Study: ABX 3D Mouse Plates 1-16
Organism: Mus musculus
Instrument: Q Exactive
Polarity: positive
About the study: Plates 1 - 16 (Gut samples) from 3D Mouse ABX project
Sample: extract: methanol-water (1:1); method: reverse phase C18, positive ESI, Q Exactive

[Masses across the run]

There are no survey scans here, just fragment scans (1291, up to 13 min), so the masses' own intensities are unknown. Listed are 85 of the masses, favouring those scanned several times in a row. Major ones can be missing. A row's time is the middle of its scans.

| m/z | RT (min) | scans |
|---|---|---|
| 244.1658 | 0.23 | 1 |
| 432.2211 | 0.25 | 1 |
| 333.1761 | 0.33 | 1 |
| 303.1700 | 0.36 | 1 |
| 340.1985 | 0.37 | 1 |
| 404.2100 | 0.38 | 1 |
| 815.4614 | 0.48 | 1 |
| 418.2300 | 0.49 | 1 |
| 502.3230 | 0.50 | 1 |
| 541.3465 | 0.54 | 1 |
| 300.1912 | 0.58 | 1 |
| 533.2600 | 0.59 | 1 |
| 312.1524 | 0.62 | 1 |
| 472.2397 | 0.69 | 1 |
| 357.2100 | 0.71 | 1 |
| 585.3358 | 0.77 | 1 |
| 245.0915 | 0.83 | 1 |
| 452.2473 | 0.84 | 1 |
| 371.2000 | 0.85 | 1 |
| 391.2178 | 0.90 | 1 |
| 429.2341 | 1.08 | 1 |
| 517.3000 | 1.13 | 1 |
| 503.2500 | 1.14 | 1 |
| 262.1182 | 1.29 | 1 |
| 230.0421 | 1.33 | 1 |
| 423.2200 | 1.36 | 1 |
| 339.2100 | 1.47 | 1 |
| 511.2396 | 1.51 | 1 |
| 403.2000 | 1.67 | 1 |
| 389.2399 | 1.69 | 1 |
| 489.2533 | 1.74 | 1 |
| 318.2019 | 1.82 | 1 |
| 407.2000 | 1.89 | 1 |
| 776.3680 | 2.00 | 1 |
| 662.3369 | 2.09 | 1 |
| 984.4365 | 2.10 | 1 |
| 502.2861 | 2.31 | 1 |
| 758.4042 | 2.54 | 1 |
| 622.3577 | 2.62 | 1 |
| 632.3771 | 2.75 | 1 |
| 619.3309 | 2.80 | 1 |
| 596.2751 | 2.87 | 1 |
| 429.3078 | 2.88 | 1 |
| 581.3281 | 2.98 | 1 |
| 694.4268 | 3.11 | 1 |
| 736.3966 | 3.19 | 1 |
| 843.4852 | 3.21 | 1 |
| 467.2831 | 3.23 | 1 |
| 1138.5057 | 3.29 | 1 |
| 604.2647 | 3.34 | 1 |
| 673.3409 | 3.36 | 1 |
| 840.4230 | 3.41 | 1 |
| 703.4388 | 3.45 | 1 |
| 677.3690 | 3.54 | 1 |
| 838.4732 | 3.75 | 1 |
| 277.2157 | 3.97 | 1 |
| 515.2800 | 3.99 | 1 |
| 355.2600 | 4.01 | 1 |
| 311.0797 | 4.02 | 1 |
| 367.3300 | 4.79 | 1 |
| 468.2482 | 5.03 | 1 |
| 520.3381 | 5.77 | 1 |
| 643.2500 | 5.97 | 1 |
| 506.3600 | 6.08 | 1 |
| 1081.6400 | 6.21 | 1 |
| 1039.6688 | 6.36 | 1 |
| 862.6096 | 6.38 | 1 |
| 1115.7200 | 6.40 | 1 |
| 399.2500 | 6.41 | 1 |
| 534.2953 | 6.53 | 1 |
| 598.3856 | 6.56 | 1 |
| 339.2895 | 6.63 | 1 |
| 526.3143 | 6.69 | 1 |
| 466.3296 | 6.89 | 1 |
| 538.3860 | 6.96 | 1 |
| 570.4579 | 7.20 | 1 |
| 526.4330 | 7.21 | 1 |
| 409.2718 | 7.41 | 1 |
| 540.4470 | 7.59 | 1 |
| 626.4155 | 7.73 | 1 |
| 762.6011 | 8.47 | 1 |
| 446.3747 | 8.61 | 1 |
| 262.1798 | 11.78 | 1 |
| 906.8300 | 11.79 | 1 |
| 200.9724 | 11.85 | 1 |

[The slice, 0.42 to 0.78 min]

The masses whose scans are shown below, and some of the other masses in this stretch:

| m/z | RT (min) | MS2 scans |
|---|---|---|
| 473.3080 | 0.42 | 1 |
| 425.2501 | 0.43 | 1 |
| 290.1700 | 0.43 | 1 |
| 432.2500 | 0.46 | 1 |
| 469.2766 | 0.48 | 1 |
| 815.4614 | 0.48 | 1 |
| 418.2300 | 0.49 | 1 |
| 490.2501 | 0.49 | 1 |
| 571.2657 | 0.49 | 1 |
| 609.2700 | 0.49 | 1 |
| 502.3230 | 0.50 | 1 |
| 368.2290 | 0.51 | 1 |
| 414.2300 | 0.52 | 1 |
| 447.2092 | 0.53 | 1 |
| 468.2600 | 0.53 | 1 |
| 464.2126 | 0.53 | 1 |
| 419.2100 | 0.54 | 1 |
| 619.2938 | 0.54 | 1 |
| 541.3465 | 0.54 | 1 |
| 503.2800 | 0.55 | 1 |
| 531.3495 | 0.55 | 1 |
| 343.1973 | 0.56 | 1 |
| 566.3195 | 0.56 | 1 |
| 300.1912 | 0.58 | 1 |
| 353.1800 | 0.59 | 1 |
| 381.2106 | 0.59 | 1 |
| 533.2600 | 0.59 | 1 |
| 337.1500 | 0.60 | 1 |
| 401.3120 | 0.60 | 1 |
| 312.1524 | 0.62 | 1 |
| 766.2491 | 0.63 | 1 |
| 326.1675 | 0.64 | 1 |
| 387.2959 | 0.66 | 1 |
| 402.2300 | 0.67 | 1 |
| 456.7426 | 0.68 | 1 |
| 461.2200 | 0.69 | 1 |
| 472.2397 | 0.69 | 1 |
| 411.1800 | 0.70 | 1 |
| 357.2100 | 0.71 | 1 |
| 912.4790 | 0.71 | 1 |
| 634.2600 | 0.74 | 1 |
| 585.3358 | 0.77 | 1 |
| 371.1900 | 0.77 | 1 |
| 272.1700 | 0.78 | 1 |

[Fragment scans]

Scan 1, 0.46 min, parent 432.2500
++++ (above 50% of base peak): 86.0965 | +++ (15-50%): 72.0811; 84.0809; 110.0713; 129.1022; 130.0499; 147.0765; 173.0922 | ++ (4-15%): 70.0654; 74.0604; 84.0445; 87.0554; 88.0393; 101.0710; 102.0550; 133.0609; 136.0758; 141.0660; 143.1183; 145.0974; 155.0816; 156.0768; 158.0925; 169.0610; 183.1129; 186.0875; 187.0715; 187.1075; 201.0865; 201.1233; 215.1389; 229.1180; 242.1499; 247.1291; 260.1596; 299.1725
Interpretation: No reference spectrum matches. Tentative formulas, best first: C23H34N3O5+ 0.13. By mass alone: 173.0922 C7H13N2O3+, 169.0610 C7H9N2O3+, 158.0925 C6H12N3O2+, 156.0768 C6H10N3O2+, 155.0816 C7H11N2O2+, 147.0765 C5H11N2O3+, 145.0974 C6H13N2O2+, 143.1183 C7H15N2O+, 141.0660 C6H9N2O2+, 136.0758 C8H10NO+, 130.0499 C5H8NO3+, 110.0713 C5H8N3+, 102.0550 C4H8NO2+, 101.0710 C4H9N2O+, 88.0393 C3H6NO2+, 87.0554 C3H7N2O+, 86.0965 C5H12N+, 84.0809 C5H10N+, 84.0445 C4H6NO+, 74.0604 C3H8NO+, 72.0811 C4H10N+, 70.0654 C4H8N+.

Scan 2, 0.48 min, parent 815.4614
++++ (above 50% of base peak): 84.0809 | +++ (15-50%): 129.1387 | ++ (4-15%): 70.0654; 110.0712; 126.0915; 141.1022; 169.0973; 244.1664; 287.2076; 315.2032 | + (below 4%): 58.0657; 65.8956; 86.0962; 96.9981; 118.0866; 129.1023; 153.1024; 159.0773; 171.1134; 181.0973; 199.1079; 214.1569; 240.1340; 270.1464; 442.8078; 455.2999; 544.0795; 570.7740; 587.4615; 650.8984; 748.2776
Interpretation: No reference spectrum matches. Formula: undetermined. By mass alone: 169.0973 C8H13N2O2+, 141.1022 C7H13N2O+, 129.1387 C7H17N2+, 126.0915 C7H12NO+, 110.0712 C5H8N3+, 84.0809 C5H10N+, 70.0654 C4H8N+.

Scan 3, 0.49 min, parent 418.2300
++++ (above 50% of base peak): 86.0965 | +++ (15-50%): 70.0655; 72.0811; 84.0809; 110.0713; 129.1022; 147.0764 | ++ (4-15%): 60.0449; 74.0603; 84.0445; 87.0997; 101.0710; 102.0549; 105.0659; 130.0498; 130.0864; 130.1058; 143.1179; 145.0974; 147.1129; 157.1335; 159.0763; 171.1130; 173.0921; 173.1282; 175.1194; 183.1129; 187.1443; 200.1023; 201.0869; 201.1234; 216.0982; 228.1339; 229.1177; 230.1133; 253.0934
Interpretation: Tentative composition C17H32N5O7+. A better scan would help confirm this.
Peak formulas, by exact mass: m/z 60.0449 C2H6NO+ | m/z 70.0655 C4H8N+ | m/z 72.0811 C4H10N+ | m/z 74.0603 C3H8NO+ | m/z 84.0445 C4H6NO+ | m/z 84.0809 C5H10N+ | m/z 86.0965 C5H12N+ | m/z 101.0710 C4H9N2O+ | m/z 102.0549 C4H8NO2+ | m/z 105.0659 C3H9N2O2+ | m/z 110.0713 C5H8N3+ | m/z 130.0498 C5H8NO3+ | m/z 130.0864 C6H12NO2+ | m/z 143.1179 C7H15N2O+ | m/z 145.0974 C6H13N2O2+ | m/z 147.0764 C5H11N2O3+ | m/z 147.1129 C6H15N2O2+ | m/z 157.1335 C8H17N2O+ | m/z 159.0763 C6H11N2O3+ | m/z 171.1130 C8H15N2O2+ | m/z 173.0921 C7H13N2O3+ | m/z 173.1282 C8H17N2O2+ | m/z 175.1194 C6H15N4O2+ | m/z 183.1129 C9H15N2O2+ | m/z 187.1443 C9H19N2O2+ | m/z 200.1023 C8H14N3O3+ | m/z 201.0869 C8H13N2O4+ | m/z 201.1234 C9H17N2O3+ | m/z 216.0982 C8H14N3O4+ | m/z 228.1339 C10H18N3O3+ | m/z 229.1177 C10H17N2O4+ | m/z 230.1133 C9H16N3O4+

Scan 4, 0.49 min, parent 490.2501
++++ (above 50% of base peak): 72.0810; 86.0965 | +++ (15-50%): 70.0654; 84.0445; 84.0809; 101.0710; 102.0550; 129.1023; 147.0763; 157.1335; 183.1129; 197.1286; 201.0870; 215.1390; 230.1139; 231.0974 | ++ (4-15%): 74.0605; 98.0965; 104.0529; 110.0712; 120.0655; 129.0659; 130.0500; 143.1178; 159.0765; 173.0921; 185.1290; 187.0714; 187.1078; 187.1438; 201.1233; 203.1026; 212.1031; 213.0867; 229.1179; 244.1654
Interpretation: Ion formula C20H36N5O9+; adduct and structure open. A better scan would help confirm this.
Peak formulas, by exact mass: m/z 70.0654 C4H8N+ | m/z 72.0810 C4H10N+ | m/z 74.0605 C3H8NO+ | m/z 84.0445 C4H6NO+ | m/z 84.0809 C5H10N+ | m/z 86.0965 C5H12N+ | m/z 98.0965 C6H12N+ | m/z 101.0710 C4H9N2O+ | m/z 102.0550 C4H8NO2+ | m/z 110.0712 C5H8N3+ | m/z 120.0655 C4H10NO3+ | m/z 129.0659 C5H9N2O2+ | m/z 130.0500 C5H8NO3+ | m/z 143.1178 C7H15N2O+ | m/z 147.0763 C5H11N2O3+ | m/z 157.1335 C8H17N2O+ | m/z 159.0765 C6H11N2O3+ | m/z 173.0921 C7H13N2O3+ | m/z 183.1129 C9H15N2O2+ | m/z 185.1290 C9H17N2O2+ | m/z 187.0714 C7H11N2O4+ | m/z 187.1078 C8H15N2O3+ | m/z 187.1438 C9H19N2O2+ | m/z 197.1286 C10H17N2O2+ | m/z 201.0870 C8H13N2O4+ | m/z 201.1233 C9H17N2O3+ | m/z 203.1026 C8H15N2O4+ | m/z 212.1031 C9H14N3O3+ | m/z 213.0867 C9H13N2O4+ | m/z 215.1390 C10H19N2O3+ | m/z 229.1179 C10H17N2O4+ | m/z 230.1139 C9H16N3O4+ | m/z 231.0974 C9H15N2O5+ | m/z 244.1654 C11H22N3O3+

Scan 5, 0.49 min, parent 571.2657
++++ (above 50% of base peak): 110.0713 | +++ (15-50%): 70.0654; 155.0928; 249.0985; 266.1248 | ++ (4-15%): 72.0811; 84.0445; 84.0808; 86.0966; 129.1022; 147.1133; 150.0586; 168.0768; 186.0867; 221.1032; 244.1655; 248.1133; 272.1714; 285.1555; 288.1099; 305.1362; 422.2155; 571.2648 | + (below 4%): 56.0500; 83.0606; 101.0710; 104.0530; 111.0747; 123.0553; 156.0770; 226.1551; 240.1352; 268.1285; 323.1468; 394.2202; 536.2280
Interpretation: Likely CSCCC(NC(=O)C(NC(=O)CNC(=O)C(CCC(N)=O)NC(=O)C(N)Cc1cnc[nH]1)C(C)C)C(=O)O or a close isomer (C23H38N8O7S, [M+H]+).
Peak formulas, by exact mass: m/z 70.0654 C4H8N+ | m/z 72.0811 C4H10N+ | m/z 84.0445 C4H6NO+ | m/z 84.0808 C5H10N+ | m/z 86.0966 C5H12N+ | m/z 110.0713 C5H8N3+ | m/z 147.1133 C6H15N2O2+ | m/z 150.0586 C5H12NO2S+ | m/z 155.0928 C6H11N4O+ | m/z 168.0768 C7H10N3O2+ | m/z 186.0867 C7H12N3O3+ | m/z 221.1032 C10H13N4O2+ | m/z 244.1655 C11H22N3O3+ | m/z 249.0985 C11H13N4O3+ | m/z 266.1248 C11H16N5O3+ | m/z 272.1714 C11H22N5O3+ | m/z 285.1555 C12H21N4O4+ | m/z 288.1099 C13H14N5O3+ | m/z 422.2155 C18H28N7O5+ | m/z 571.2648 precursor

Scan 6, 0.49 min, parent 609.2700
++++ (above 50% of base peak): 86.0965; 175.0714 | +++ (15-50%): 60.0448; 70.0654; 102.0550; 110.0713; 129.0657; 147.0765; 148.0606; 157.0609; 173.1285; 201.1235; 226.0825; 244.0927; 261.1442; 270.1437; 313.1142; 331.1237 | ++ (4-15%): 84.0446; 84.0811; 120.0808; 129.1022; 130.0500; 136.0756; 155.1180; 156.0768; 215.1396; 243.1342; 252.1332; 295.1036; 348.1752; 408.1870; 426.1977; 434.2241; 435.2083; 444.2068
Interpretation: Likely formula C23H40N6O13 ([M+H]+, ion C23H41N6O13+).
Possible structures for C23H40N6O13 [M+H]+ (probability): CC(C)CC(NC(=O)C(CO)NC(=O)C(CO)NC(=O)C(CO)NC(=O)C(N)CO)C(=O)NC(CCC(=O)O)C(=O)O (in silico) (0.16) | not listed (0.84)
Peak formulas, by exact mass: m/z 60.0448 C2H6NO+ | m/z 70.0654 C4H8N+ | m/z 84.0446 C4H6NO+ | m/z 84.0811 C5H10N+ | m/z 86.0965 C5H12N+ | m/z 102.0550 C4H8NO2+ | m/z 110.0713 C5H8N3+ | m/z 120.0808 C8H10N+ | m/z 129.0657 C5H9N2O2+ | m/z 130.0500 C5H8NO3+ | m/z 136.0756 C8H10NO+ | m/z 147.0765 C5H11N2O3+ | m/z 148.0606 C5H10NO4+ | m/z 155.1180 C8H15N2O+ | m/z 156.0768 C6H10N3O2+ | m/z 157.0609 C6H9N2O3+ | m/z 173.1285 C8H17N2O2+ | m/z 175.0714 C6H11N2O4+ | m/z 201.1235 C9H17N2O3+ | m/z 215.1396 C10H19N2O3+ | m/z 226.0825 C9H12N3O4+ | m/z 243.1342 C11H19N2O4+ | m/z 244.0927 C9H14N3O5+ | m/z 261.1442 C11H21N2O5+ | m/z 270.1437 C10H18N6O3+• | m/z 408.1870 C17H30NO10+ | m/z 444.2068 C17H34NO12+

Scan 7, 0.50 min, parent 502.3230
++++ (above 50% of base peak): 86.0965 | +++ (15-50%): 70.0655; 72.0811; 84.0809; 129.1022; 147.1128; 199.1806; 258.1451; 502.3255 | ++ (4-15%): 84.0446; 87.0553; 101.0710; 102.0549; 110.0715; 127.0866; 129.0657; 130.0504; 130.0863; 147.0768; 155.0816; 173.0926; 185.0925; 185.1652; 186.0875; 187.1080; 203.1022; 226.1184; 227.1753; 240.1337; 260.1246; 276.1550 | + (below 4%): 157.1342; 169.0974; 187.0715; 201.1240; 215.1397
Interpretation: Likely formula C23H43N5O7 ([M+H]+, ion C23H44N5O7+). Class: Polypeptides.
Peak formulas, by exact mass: m/z 70.0655 C4H8N+ | m/z 72.0811 C4H10N+ | m/z 84.0446 C4H6NO+ | m/z 84.0809 C5H10N+ | m/z 86.0965 C5H12N+ | m/z 87.0553 C3H7N2O+ | m/z 101.0710 C4H9N2O+ | m/z 102.0549 C4H8NO2+ | m/z 110.0715 C5H8N3+ | m/z 127.0866 C6H11N2O+ | m/z 129.0657 C5H9N2O2+ | m/z 130.0504 C5H8NO3+ | m/z 130.0863 C6H12NO2+ | m/z 147.0768 C5H11N2O3+ | m/z 147.1128 C6H15N2O2+ | m/z 155.0816 C7H11N2O2+ | m/z 173.0926 C7H13N2O3+ | m/z 185.0925 C8H13N2O3+ | m/z 185.1652 C10H21N2O+ | m/z 186.0875 C7H12N3O3+ | m/z 187.1080 C8H15N2O3+ | m/z 199.1806 C11H23N2O+ | m/z 203.1022 C8H15N2O4+ | m/z 226.1184 C10H16N3O3+ | m/z 227.1753 C12H23N2O2+ | m/z 240.1337 C11H18N3O3+ | m/z 258.1451 C11H20N3O4+ | m/z 260.1246 C10H18N3O5+ | m/z 276.1550 C11H22N3O5+ | m/z 502.3255 precursor

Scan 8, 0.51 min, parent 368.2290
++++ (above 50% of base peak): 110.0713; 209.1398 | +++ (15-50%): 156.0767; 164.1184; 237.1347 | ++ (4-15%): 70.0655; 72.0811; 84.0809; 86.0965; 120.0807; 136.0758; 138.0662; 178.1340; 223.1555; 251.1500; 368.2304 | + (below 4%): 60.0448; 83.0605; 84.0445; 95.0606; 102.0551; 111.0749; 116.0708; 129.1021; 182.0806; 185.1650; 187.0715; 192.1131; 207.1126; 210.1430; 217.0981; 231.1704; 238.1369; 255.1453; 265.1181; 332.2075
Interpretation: Likely formula C17H29N5O4 ([M+H]+, ion C17H30N5O4+).
Possible structures for C17H29N5O4 [M+H]+ (probability): CCC(C)C(NC(=O)C(NC(=O)C(N)Cc1cnc[nH]1)C(C)C)C(=O)O (0.17) | CC(C)CC(NC(=O)C(NC(=O)C(N)Cc1cnc[nH]1)C(C)C)C(=O)O (0.06) | not listed (0.77)
Peak formulas, by exact mass: m/z 70.0655 C4H8N+ | m/z 72.0811 C4H10N+ | m/z 84.0809 C5H10N+ | m/z 86.0965 C5H12N+ | m/z 110.0713 C5H8N3+ | m/z 120.0807 C8H10N+ | m/z 136.0758 C8H10NO+ | m/z 138.0662 C6H8N3O+ | m/z 156.0767 C6H10N3O2+ | m/z 164.1184 C9H14N3+ | m/z 178.1340 C10H16N3+ | m/z 209.1398 C10H17N4O+ | m/z 223.1555 C11H19N4O+ | m/z 237.1347 C11H17N4O2+ | m/z 251.1500 C12H19N4O2+ | m/z 368.2304 precursor

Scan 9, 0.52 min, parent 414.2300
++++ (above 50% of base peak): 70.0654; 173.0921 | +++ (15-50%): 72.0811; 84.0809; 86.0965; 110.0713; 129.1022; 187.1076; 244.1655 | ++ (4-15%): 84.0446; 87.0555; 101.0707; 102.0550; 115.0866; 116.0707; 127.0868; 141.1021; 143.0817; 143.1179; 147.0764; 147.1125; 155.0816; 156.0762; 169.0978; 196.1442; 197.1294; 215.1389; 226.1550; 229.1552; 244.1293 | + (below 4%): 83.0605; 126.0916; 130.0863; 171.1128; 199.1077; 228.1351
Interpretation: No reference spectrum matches. Formula: undetermined. By mass alone: 173.0921 C7H13N2O3+, 156.0762 C6H10N3O2+, 155.0816 C7H11N2O2+, 147.1125 C6H15N2O2+, 143.1179 C7H15N2O+, 141.1021 C7H13N2O+, 127.0868 C6H11N2O+, 116.0707 C5H10NO2+, 110.0713 C5H8N3+, 86.0965 C5H12N+, 84.0809 C5H10N+, 84.0446 C4H6NO+, 72.0811 C4H10N+, 70.0654 C4H8N+.

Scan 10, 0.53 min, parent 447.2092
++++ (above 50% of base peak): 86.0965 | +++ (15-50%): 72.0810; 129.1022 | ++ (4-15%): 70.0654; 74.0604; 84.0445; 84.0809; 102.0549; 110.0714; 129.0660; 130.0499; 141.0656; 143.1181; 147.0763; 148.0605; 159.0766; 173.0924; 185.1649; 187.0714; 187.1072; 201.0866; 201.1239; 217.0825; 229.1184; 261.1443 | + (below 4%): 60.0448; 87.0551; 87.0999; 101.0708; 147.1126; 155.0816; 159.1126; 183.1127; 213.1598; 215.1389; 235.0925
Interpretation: Tentative composition C18H31N4O9+.
Peak formulas, by exact mass: m/z 70.0654 C4H8N+ | m/z 72.0810 C4H10N+ | m/z 74.0604 C3H8NO+ | m/z 84.0445 C4H6NO+ | m/z 84.0809 C5H10N+ | m/z 86.0965 C5H12N+ | m/z 102.0549 C4H8NO2+ | m/z 110.0714 C5H8N3+ | m/z 129.0660 C5H9N2O2+ | m/z 130.0499 C5H8NO3+ | m/z 141.0656 C6H9N2O2+ | m/z 143.1181 C7H15N2O+ | m/z 147.0763 C5H11N2O3+ | m/z 148.0605 C5H10NO4+ | m/z 159.0766 C6H11N2O3+ | m/z 173.0924 C7H13N2O3+ | m/z 185.1649 C10H21N2O+ | m/z 187.0714 C7H11N2O4+ | m/z 187.1072 C8H15N2O3+ | m/z 201.0866 C8H13N2O4+ | m/z 201.1239 C9H17N2O3+ | m/z 217.0825 C8H13N2O5+ | m/z 229.1184 C10H17N2O4+ | m/z 261.1443 C11H21N2O5+

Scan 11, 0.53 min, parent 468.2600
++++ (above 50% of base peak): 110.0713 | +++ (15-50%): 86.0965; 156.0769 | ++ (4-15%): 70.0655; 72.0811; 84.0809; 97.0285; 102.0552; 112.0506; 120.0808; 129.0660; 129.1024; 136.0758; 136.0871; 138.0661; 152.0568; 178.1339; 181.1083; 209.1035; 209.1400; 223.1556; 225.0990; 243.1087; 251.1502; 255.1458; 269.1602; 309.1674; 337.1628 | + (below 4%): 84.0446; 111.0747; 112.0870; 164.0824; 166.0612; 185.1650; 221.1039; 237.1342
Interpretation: Tentative composition C24H38NO8+. This spectrum alone may not be enough to confirm it.

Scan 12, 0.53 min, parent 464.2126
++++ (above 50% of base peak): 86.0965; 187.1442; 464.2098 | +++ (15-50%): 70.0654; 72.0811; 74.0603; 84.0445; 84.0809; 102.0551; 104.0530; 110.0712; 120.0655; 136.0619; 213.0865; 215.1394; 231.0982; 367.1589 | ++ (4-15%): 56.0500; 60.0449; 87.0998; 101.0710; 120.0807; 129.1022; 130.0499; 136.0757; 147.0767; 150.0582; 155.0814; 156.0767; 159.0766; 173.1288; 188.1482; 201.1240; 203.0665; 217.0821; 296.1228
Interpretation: Tentative composition C19H31N5NaO7+. A better scan would help confirm this.
Peak formulas, by exact mass: m/z 56.0500 C3H6N+ | m/z 60.0449 C2H6NO+ | m/z 70.0654 C4H8N+ | m/z 72.0811 C4H10N+ | m/z 74.0603 C3H8NO+ | m/z 84.0445 C4H6NO+ | m/z 84.0809 C5H10N+ | m/z 86.0965 C5H12N+ | m/z 101.0710 C4H9N2O+ | m/z 102.0551 C4H8NO2+ | m/z 110.0712 C5H8N3+ | m/z 120.0655 C4H10NO3+ | m/z 120.0807 C8H10N+ | m/z 130.0499 C5H8NO3+ | m/z 136.0619 C5H6N5+ | m/z 136.0757 C8H10NO+ | m/z 147.0767 C5H11N2O3+ | m/z 155.0814 C7H11N2O2+ | m/z 156.0767 C6H10N3O2+ | m/z 159.0766 C6H11N2O3+ | m/z 173.1288 C8H17N2O2+ | m/z 187.1442 C9H19N2O2+ | m/z 201.1240 C9H17N2O3+ | m/z 203.0665 C7H11N2O5+ | m/z 213.0865 C9H13N2O4+ | m/z 215.1394 C10H19N2O3+ | m/z 217.0821 C8H13N2O5+ | m/z 231.0982 C9H15N2O5+ | m/z 367.1589 C14H24N4NaO6+ (loss of C5H7NO) | m/z 464.2098 precursor

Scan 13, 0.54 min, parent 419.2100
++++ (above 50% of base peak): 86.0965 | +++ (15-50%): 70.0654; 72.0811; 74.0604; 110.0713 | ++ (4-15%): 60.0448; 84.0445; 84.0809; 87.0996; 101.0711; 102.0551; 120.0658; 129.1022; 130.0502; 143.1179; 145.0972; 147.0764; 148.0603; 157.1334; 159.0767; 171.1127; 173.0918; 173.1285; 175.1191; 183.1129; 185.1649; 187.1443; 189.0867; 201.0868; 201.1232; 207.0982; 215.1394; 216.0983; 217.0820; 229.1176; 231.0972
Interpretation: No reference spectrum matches. Formula: undetermined. By mass alone: 173.1285 C8H17N2O2+, 173.0918 C7H13N2O3+, 171.1127 C8H15N2O2+, 159.0767 C6H11N2O3+, 157.1334 C8H17N2O+, 147.0764 C5H11N2O3+, 145.0972 C6H13N2O2+, 143.1179 C7H15N2O+, 130.0502 C5H8NO3+, 120.0658 C4H10NO3+, 110.0713 C5H8N3+, 102.0551 C4H8NO2+, 101.0711 C4H9N2O+, 86.0965 C5H12N+, 84.0809 C5H10N+, 84.0445 C4H6NO+, 74.0604 C3H8NO+, 72.0811 C4H10N+, 70.0654 C4H8N+, 60.0448 C2H6NO+.

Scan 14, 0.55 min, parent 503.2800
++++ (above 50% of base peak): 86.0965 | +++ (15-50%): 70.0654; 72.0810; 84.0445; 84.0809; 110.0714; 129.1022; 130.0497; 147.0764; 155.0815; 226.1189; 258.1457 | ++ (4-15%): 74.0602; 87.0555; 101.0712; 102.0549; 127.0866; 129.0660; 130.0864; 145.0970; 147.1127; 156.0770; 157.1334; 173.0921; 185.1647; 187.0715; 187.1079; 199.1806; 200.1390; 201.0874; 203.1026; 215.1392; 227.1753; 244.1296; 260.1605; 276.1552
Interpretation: Tentative composition C21H39N6O8+. This ion alone may not settle the call.
Peak formulas, by exact mass: m/z 70.0654 C4H8N+ | m/z 72.0810 C4H10N+ | m/z 74.0602 C3H8NO+ | m/z 84.0445 C4H6NO+ | m/z 84.0809 C5H10N+ | m/z 86.0965 C5H12N+ | m/z 87.0555 C3H7N2O+ | m/z 101.0712 C4H9N2O+ | m/z 102.0549 C4H8NO2+ | m/z 110.0714 C5H8N3+ | m/z 127.0866 C6H11N2O+ | m/z 129.0660 C5H9N2O2+ | m/z 130.0497 C5H8NO3+ | m/z 130.0864 C6H12NO2+ | m/z 145.0970 C6H13N2O2+ | m/z 147.0764 C5H11N2O3+ | m/z 147.1127 C6H15N2O2+ | m/z 155.0815 C7H11N2O2+ | m/z 156.0770 C6H10N3O2+ | m/z 157.1334 C8H17N2O+ | m/z 173.0921 C7H13N2O3+ | m/z 185.1647 C10H21N2O+ | m/z 187.0715 C7H11N2O4+ | m/z 187.1079 C8H15N2O3+ | m/z 199.1806 C11H23N2O+ | m/z 200.1390 C9H18N3O2+ | m/z 203.1026 C8H15N2O4+ | m/z 215.1392 C10H19N2O3+ | m/z 226.1189 C10H16N3O3+ | m/z 227.1753 C12H23N2O2+ | m/z 244.1296 C10H18N3O4+ | m/z 258.1457 C11H20N3O4+ | m/z 260.1605 C11H22N3O4+ | m/z 276.1552 C11H22N3O5+

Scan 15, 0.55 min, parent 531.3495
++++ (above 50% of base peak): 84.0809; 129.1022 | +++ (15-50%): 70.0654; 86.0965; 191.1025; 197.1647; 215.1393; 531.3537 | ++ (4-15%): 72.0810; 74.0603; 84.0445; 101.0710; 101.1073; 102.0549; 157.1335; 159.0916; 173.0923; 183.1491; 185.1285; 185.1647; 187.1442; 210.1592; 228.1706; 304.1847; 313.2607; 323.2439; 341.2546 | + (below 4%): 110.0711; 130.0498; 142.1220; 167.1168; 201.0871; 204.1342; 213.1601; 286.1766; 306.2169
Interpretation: Likely formula C24H46N6O7 ([M+H]+, ion C24H47N6O7+). Class: Carboxylic acids and derivatives.
Peak formulas, by exact mass: m/z 70.0654 C4H8N+ | m/z 72.0810 C4H10N+ | m/z 74.0603 C3H8NO+ | m/z 84.0445 C4H6NO+ | m/z 84.0809 C5H10N+ | m/z 86.0965 C5H12N+ | m/z 101.0710 C4H9N2O+ | m/z 101.1073 C5H13N2+ | m/z 102.0549 C4H8NO2+ | m/z 157.1335 C8H17N2O+ | m/z 159.0916 C10H11N2+ | m/z 173.0923 C7H13N2O3+ | m/z 183.1491 C10H19N2O+ | m/z 185.1285 C9H17N2O2+ | m/z 185.1647 C10H21N2O+ | m/z 187.1442 C9H19N2O2+ | m/z 191.1025 C7H15N2O4+ | m/z 197.1647 C11H21N2O+ | m/z 215.1393 C10H19N2O3+ | m/z 228.1706 C11H22N3O2+ | m/z 313.2607 C16H33N4O2+ | m/z 341.2546 C17H33N4O3+ | m/z 531.3537 precursor

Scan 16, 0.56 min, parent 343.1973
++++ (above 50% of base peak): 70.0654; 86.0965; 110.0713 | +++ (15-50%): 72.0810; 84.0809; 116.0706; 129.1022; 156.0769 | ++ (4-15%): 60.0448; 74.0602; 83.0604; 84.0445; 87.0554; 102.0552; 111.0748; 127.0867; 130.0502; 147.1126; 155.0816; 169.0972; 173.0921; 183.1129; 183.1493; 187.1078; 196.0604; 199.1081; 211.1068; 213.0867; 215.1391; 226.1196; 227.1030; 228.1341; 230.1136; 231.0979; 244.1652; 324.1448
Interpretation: [M+H]+ of C15H26N4O5; a weak lead is Leu-Asn-Pro, CC(C)CC(N)C(=O)NC(CC(N)=O)C(=O)N1CCCC1C(=O)O or something close to it.
Possible structures for C15H26N4O5 [M+H]+ (probability): Leu-Asn-Pro, CC(C)CC(N)C(=O)NC(CC(N)=O)C(=O)N1CCCC1C(=O)O (0.38) | Ile-Asn-Pro, CCC(C)C(N)C(=O)NC(CC(N)=O)C(=O)N1CCCC1C(=O)O (0.07) | not listed (0.55)
Peak formulas, by exact mass: m/z 60.0448 C2H6NO+ | m/z 70.0654 C4H8N+ | m/z 72.0810 C4H10N+ | m/z 74.0602 C3H8NO+ | m/z 83.0604 C4H7N2+ | m/z 84.0445 C4H6NO+ | m/z 84.0809 C5H10N+ | m/z 86.0965 C5H12N+ | m/z 87.0554 C3H7N2O+ | m/z 102.0552 C4H8NO2+ | m/z 110.0713 C5H8N3+ | m/z 116.0706 C5H10NO2+ | m/z 127.0867 C6H11N2O+ | m/z 130.0502 C5H8NO3+ | m/z 147.1126 C6H15N2O2+ | m/z 155.0816 C7H11N2O2+ | m/z 156.0769 C6H10N3O2+ | m/z 169.0972 C8H13N2O2+ | m/z 173.0921 C7H13N2O3+ | m/z 183.1129 C9H15N2O2+ | m/z 183.1493 C10H19N2O+ | m/z 187.1078 C8H15N2O3+ | m/z 196.0604 C9H10NO4+ | m/z 199.1081 C9H15N2O3+ | m/z 213.0867 C9H13N2O4+ | m/z 215.1391 C10H19N2O3+ | m/z 227.1030 C10H15N2O4+ | m/z 228.1341 C10H18N3O3+ | m/z 230.1136 C9H16N3O4+ | m/z 231.0979 C9H15N2O5+ | m/z 244.1652 C11H22N3O3+ (loss of C4H5NO2)

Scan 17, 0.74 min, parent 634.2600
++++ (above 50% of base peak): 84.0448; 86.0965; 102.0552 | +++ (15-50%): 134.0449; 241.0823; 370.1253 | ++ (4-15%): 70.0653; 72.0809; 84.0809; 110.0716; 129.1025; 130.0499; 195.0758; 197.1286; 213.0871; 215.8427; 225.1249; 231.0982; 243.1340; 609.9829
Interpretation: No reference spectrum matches. Formula: undetermined. By mass alone: 130.0499 C5H8NO3+, 110.0716 C5H8N3+, 102.0552 C4H8NO2+, 86.0965 C5H12N+, 84.0809 C5H10N+, 84.0448 C4H6NO+, 72.0809 C4H10N+, 70.0653 C4H8N+.

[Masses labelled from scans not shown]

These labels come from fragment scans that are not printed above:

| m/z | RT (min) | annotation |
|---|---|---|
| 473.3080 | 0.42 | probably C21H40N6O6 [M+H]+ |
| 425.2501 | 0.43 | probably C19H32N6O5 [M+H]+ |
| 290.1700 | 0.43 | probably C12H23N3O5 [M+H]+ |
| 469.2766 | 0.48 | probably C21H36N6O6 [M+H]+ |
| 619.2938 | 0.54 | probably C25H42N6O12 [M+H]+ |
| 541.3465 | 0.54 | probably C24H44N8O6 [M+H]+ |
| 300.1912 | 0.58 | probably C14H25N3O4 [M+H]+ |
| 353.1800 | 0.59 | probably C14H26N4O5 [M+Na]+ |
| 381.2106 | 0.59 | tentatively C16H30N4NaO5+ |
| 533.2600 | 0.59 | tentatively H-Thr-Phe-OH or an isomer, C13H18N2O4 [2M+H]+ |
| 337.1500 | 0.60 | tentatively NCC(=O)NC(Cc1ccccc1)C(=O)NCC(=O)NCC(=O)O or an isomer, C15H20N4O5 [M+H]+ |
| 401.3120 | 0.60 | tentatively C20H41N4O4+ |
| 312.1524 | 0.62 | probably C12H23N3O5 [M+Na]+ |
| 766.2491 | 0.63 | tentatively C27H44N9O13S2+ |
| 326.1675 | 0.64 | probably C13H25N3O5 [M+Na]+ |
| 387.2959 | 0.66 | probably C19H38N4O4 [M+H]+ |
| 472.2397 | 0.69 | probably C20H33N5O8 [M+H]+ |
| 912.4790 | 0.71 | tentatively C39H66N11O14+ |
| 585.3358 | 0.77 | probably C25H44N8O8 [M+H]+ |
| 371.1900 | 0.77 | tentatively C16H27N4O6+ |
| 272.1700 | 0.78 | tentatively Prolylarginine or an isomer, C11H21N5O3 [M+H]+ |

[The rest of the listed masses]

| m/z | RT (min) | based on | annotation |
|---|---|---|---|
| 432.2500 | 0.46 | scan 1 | unlabelled |
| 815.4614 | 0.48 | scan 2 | unlabelled |
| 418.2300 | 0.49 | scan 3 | tentatively C17H32N5O7+ |
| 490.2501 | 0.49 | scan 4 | probably C20H36N5O9+ |
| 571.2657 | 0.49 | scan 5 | likely CSCCC(NC(=O)C(NC(=O)CNC(=O)C(CCC(N)=O)NC(=O)C(N)Cc1cnc[nH]1)C(C)C)C(=O)O or an isomer, C23H38N8O7S [M+H]+ |
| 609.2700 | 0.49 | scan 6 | probably C23H40N6O13 [M+H]+ |
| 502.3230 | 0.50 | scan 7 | probably C23H43N5O7 [M+H]+ |
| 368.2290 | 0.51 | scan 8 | probably C17H29N5O4 [M+H]+ |
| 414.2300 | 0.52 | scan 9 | unlabelled |
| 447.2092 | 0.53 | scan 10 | tentatively C18H31N4O9+ |
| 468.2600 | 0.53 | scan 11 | tentatively C24H38NO8+ |
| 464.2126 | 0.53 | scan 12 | tentatively C19H31N5NaO7+ |
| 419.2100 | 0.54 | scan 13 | unlabelled |
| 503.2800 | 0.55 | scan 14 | tentatively C21H39N6O8+ |
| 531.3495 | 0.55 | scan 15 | probably C24H46N6O7 [M+H]+ |
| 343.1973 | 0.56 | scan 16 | tentatively Leu-Asn-Pro or an isomer, C15H26N4O5 [M+H]+ |
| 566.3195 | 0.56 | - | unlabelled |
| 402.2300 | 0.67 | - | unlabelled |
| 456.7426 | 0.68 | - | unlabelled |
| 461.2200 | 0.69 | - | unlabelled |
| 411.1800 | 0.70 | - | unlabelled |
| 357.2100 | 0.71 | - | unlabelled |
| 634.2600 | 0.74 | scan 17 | unlabelled |